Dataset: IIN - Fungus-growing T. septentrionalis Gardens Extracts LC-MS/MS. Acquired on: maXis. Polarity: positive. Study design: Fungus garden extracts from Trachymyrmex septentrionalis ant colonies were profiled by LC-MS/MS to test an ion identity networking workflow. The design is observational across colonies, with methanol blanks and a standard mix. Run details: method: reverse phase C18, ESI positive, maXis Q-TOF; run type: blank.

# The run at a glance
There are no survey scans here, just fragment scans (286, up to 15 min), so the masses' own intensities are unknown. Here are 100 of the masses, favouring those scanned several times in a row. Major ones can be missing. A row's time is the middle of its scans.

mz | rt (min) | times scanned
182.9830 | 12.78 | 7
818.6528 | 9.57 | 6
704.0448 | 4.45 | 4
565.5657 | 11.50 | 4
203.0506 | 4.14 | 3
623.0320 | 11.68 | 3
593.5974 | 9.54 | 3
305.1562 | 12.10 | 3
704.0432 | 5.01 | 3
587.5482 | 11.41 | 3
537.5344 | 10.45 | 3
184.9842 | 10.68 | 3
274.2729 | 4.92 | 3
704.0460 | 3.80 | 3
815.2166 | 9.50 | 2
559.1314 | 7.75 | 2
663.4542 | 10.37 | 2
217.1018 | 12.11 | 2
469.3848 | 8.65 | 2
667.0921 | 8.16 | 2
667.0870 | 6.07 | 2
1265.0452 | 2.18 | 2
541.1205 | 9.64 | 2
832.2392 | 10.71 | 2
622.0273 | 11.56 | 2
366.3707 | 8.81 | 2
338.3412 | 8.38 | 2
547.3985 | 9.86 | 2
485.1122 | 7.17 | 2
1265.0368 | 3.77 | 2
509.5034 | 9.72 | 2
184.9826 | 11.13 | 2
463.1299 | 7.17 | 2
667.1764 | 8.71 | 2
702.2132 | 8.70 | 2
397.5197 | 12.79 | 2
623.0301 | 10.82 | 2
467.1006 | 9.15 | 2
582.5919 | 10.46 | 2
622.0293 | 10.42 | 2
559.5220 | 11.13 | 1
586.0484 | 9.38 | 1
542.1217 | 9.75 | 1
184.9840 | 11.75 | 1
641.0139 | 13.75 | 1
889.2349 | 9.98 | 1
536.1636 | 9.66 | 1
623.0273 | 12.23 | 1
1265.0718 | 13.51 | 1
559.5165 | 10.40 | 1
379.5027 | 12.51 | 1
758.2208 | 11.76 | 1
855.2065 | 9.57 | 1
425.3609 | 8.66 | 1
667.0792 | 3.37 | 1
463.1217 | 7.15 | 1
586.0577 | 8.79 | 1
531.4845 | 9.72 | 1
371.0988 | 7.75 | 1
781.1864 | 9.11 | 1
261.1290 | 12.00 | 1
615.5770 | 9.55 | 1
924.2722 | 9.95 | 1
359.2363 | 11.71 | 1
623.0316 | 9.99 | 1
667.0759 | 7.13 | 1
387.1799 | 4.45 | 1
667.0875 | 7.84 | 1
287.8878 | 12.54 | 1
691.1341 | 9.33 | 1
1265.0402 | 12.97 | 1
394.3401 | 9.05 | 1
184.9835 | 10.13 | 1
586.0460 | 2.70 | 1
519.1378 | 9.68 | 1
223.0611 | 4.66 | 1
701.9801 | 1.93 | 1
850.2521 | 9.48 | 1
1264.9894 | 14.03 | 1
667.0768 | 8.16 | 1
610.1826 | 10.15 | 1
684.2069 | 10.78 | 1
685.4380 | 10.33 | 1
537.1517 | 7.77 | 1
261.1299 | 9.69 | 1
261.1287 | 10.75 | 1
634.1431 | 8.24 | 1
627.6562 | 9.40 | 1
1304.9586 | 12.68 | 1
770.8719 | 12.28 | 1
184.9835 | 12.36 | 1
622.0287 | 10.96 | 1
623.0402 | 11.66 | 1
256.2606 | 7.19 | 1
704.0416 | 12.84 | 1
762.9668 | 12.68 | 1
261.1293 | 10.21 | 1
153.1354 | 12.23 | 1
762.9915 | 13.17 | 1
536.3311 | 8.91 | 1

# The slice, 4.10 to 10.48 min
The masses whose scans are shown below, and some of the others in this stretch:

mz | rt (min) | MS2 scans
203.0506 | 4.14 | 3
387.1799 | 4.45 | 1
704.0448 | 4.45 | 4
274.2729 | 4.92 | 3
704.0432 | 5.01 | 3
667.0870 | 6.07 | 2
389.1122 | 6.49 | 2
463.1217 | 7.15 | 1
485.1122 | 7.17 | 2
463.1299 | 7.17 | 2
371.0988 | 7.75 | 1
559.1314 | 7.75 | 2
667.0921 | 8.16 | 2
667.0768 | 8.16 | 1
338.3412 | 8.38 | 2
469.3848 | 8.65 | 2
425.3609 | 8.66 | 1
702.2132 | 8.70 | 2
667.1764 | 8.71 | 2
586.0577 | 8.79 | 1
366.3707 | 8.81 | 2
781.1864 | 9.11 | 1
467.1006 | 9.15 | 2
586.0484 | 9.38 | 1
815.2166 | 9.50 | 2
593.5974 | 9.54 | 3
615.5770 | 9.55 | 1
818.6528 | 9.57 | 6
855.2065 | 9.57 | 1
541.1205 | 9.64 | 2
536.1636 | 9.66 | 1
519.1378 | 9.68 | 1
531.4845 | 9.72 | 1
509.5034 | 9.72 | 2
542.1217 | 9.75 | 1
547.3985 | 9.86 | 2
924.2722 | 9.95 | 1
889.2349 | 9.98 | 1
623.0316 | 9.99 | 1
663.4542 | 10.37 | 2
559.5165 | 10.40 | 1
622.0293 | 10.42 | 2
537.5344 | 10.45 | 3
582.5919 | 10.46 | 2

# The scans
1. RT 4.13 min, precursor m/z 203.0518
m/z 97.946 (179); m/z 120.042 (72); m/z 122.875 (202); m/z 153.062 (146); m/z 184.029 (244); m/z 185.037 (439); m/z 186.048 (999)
Ion formula C12H11OS+; adduct and structure open. This scan alone may not settle the call. Some main peaks are unassigned, so the spectrum may be mixed.

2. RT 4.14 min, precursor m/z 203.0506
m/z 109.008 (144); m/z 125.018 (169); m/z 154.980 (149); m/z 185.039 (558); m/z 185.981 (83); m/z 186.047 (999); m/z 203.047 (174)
Ion formula probably C12H11OS+. This scan alone may not settle the call. Some main peaks are unassigned, so the spectrum may be mixed.

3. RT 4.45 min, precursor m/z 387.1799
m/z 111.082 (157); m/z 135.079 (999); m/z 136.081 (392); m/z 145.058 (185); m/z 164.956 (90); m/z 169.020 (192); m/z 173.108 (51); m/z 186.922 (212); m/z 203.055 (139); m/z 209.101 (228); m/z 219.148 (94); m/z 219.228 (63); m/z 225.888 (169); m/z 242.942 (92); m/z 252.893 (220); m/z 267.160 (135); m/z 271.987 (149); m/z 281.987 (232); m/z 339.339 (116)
Ion formula probably C22H27O6+. Some main peaks are unassigned, so the spectrum may be mixed.

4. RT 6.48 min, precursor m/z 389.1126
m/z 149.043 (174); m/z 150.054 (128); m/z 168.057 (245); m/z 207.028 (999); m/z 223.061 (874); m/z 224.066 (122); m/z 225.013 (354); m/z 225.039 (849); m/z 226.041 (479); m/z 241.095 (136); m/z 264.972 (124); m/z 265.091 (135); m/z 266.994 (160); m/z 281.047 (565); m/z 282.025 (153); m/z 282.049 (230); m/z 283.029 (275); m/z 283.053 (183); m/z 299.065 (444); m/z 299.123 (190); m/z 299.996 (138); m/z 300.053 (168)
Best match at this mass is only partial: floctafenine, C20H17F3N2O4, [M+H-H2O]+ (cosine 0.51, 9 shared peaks).

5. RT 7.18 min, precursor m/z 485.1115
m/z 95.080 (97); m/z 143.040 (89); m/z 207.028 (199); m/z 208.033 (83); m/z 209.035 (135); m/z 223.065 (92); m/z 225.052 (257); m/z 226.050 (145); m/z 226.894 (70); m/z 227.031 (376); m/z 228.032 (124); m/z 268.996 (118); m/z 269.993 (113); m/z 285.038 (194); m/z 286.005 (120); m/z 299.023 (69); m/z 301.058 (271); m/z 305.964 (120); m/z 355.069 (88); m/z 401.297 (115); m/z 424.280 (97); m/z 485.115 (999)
Ion formula probably C23H21F3N2NaO3S+. This ion alone may not settle the call.

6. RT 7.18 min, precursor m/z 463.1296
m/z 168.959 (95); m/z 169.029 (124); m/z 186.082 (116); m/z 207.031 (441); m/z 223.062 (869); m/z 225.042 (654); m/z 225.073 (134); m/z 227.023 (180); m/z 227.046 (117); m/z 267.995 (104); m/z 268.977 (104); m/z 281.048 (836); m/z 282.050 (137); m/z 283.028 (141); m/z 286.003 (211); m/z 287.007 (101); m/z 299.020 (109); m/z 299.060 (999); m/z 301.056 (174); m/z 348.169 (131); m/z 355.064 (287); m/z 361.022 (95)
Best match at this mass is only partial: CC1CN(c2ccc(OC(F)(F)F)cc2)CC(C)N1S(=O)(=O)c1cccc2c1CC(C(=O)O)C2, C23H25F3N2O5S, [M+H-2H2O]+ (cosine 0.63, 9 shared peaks).

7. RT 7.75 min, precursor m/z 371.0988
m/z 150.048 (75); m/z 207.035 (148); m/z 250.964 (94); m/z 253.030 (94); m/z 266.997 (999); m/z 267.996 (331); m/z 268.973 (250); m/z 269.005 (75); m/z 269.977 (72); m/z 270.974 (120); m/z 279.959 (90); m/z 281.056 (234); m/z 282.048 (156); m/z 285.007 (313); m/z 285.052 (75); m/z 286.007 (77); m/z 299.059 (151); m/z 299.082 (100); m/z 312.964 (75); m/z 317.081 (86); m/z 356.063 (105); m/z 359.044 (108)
Likely siloxane background ion. This scan alone may not settle the call.

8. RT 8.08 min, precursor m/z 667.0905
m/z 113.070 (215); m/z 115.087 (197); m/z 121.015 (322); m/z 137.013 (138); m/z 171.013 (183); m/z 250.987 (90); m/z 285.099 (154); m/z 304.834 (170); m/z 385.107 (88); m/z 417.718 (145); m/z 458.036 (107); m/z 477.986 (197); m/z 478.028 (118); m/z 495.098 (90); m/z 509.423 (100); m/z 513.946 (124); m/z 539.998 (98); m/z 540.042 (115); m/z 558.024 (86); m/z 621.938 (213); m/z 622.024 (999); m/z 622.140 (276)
Low-mass fragments fit 115.087 C5H11N2O+. Tentative formulas, best first: C19H25N8O15P2+, score 0.21.

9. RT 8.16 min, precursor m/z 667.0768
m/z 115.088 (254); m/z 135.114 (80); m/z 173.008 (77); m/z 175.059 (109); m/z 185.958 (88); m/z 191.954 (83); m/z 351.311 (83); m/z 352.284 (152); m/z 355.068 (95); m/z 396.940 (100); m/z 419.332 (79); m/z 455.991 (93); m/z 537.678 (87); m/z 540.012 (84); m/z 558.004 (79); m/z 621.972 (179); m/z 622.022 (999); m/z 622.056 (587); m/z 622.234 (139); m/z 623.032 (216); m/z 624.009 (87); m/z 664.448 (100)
Mass differences fit CH3NO to 622.056, C2H7N to 622.022. Low-mass fragments fit 115.088 C5H11N2O+.

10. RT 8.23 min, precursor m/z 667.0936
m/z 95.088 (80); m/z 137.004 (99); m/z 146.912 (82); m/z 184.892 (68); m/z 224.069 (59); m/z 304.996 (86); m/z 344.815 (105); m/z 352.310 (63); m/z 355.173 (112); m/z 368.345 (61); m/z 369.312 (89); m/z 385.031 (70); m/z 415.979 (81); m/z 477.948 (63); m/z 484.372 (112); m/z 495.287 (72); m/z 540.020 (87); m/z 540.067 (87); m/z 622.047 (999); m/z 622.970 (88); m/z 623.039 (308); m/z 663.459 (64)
Ion formula probably C25H20Cl2F7N8O2+.
Peak assignments:
  623.039: C22H12Cl2F7N8O2+ (C3H8 lost)

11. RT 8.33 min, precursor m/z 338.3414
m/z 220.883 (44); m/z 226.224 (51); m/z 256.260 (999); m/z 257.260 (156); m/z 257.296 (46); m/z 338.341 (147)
Ion formula C22H44NO+; adduct and structure open. This scan alone may not settle the call. Some main peaks are unassigned, so the spectrum may be mixed.

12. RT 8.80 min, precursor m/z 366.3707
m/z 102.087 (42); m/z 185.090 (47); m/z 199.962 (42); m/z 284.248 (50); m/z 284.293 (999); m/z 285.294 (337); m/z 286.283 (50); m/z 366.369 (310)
Ion formula C24H48NO+; adduct and structure open. This scan alone may not settle the call.
Chance of each structure for C24H47NO [M+H]+:
  N-cyclohexyloctadecanamide, CCCCCCCCCCCCCCCCCC(=O)NC1CCCCC1 (21%)
  N-(3-ethylcyclobutyl)octadecanamide, CCCCCCCCCCCCCCCCCC(=O)NC1CC(CC)C1 (3%)
  other (76%)
Peak assignments:
  284.293: C18H38NO+ (C6H10 lost)
  366.369: C24H48NO+ (precursor)

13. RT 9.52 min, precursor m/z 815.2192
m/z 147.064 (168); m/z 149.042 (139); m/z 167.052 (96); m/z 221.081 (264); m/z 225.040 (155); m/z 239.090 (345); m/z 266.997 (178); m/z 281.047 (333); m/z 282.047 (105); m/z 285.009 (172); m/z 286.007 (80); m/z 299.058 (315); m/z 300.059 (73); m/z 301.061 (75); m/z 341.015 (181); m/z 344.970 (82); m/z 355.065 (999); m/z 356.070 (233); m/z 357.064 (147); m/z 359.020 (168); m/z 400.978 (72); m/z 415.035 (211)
Likely siloxane background ion.

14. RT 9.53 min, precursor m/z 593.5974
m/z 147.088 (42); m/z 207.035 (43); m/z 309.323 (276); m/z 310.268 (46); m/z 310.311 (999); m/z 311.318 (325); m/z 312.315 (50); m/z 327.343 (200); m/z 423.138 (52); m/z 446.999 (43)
C38H77N2O2+; most likely C38H76N2O2 as [M+H]+. No structure assigned. This scan alone may not settle the call.
Chance of each structure for C38H76N2O2 [M+H]+:
  CCCCCCCCCCCCCCCCCC(=O)NCCNC(=O)CCCCCCCCCCCCCCCCC (31%)
  CC(C)CCCCCCCCCCCCCCC(=O)NCCNC(=O)CCCCCCCCCCCCCCC(C)C (5%)
  other (64%)
Peak assignments:
  310.311: C20H40NO+

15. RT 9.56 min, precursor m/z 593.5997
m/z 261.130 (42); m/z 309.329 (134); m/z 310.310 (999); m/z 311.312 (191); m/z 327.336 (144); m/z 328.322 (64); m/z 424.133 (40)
C38H77N2O2+; most likely C38H76N2O2 as [M+H]+. No structure assigned. This scan alone may not settle the call.
Chance of each structure for C38H76N2O2 [M+H]+:
  CCCCCCCCCCCCCCCCCC(=O)NCCNC(=O)CCCCCCCCCCCCCCCCC (31%)
  CC(C)CCCCCCCCCCCCCCC(=O)NCCNC(=O)CCCCCCCCCCCCCCC(C)C (5%)
  other (64%)
Peak assignments:
  310.310: C20H40NO+
  327.336: C20H43N2O+
  328.322: C20H42NO2+

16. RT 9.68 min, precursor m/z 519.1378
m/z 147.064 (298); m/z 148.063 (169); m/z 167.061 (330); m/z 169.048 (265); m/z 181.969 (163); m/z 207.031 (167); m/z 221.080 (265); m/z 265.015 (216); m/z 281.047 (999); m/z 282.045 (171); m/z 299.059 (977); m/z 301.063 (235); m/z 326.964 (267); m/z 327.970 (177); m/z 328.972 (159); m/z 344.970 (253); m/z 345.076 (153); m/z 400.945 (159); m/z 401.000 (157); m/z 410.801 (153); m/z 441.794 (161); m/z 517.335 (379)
Likely siloxane background ion. This scan alone may not settle the call.

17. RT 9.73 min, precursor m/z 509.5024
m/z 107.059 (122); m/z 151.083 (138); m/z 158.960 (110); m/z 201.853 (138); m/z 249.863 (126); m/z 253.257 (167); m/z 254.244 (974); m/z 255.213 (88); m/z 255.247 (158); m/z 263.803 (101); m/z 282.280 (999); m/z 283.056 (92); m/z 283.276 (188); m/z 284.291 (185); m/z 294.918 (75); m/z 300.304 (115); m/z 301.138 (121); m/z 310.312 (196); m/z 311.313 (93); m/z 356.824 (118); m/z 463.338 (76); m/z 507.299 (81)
Ion formula C32H65N2O2+; adduct and structure open. This scan alone may not settle the call. Some main peaks are unassigned, so the spectrum may be mixed.

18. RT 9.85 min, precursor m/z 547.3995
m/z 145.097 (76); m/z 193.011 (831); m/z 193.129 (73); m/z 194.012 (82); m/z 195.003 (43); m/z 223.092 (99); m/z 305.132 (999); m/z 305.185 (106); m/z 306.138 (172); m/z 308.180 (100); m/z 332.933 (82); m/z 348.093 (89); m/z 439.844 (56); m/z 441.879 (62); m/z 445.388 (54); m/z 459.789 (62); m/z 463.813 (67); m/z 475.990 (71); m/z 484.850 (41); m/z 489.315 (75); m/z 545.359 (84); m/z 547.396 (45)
C33H55O6+; most likely C33H54O6 as [M+H]+. No structure assigned. Some main peaks are unassigned, so the spectrum may be mixed.

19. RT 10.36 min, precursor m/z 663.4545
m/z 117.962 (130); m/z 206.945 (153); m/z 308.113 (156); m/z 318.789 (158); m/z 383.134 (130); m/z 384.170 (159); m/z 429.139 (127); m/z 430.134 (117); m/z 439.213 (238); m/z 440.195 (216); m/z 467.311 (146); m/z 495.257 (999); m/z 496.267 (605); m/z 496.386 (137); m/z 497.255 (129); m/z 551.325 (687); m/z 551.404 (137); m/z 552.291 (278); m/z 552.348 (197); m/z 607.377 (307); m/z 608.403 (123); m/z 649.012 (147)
Ion formula C42H64O4P+; adduct and structure open. Some main peaks are unassigned, so the spectrum may be mixed.

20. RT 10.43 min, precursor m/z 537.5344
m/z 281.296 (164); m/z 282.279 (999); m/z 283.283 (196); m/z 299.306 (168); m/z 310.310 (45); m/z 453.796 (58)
Tentatively N-[2-(hexadecanoylamino)ethyl]hexadecanamide, CCCCCCCCCCCCCCCC(=O)NCCNC(=O)CCCCCCCCCCCCCCC or a related isomer (C34H68N2O2, [M+H]+). Class: Fatty Acyls. This scan alone may not settle the call.
Peak assignments:
  281.296: C18H37N2+
  282.279: C18H36NO+
  299.306: C18H39N2O+
  310.310: C20H40NO+

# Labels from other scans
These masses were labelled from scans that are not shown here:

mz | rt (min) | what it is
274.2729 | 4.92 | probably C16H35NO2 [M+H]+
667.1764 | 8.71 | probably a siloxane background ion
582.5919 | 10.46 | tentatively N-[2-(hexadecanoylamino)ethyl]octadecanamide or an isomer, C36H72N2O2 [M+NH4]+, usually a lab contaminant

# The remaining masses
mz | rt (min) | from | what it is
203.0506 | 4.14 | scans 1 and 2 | probably C12H11OS+ (the spectrum may be mixed)
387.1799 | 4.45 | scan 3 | tentatively C22H27O6+ (the spectrum may be mixed)
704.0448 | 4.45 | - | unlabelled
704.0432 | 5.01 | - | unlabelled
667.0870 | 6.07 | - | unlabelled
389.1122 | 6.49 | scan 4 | unlabelled
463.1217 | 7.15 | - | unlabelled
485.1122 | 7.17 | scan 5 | tentatively C23H21F3N2NaO3S+
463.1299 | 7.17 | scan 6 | unlabelled
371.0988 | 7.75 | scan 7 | probably a siloxane background ion
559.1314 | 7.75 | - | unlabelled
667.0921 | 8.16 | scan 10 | tentatively C25H20Cl2F7N8O2+
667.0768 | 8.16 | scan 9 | unlabelled
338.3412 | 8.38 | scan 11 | probably C22H44NO+ (the spectrum may be mixed)
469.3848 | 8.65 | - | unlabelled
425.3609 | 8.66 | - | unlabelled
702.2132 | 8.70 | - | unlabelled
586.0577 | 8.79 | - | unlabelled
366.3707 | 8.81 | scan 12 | probably C24H48NO+
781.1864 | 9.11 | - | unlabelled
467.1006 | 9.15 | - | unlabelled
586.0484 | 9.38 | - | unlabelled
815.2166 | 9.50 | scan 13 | probably a siloxane background ion
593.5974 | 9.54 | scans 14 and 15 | probably C38H76N2O2 [M+H]+
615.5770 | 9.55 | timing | probably [M+Na]+ of the molecule that gives 593.5974 (C38H76N2O2)
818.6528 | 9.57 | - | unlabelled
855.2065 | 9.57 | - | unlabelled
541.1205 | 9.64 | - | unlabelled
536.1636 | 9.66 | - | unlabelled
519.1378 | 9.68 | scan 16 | probably a siloxane background ion
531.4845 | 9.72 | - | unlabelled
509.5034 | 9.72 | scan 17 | probably C32H65N2O2+ (the spectrum may be mixed)
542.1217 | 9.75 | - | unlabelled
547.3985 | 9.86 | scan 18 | probably C33H54O6 [M+H]+ (the spectrum may be mixed)
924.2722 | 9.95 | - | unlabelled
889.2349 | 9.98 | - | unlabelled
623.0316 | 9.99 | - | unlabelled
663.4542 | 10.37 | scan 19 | probably C42H64O4P+ (the spectrum may be mixed)
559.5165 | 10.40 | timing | probably [M+Na]+ of the molecule that gives 537.5344 (tentatively N-[2-(hexadecanoylamino)ethyl]hexadecanamide or an isomer), usually a lab contaminant
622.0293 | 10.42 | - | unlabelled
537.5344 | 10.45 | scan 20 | tentatively N-[2-(hexadecanoylamino)ethyl]hexadecanamide or an isomer, C34H68N2O2 [M+H]+, usually a lab contaminant

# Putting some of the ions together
- At 9.54 min, 2 masses probably come from one molecule, C38H76N2O2: 593.5974 [M+H]+ and 615.5770 [M+Na]+.
- At 10.45 min, 2 masses probably come from one molecule, tentatively N-[2-(hexadecanoylamino)ethyl]hexadecanamide or an isomer (C34H68N2O2), usually a lab contaminant: 537.5344 [M+H]+ and 559.5165 [M+Na]+.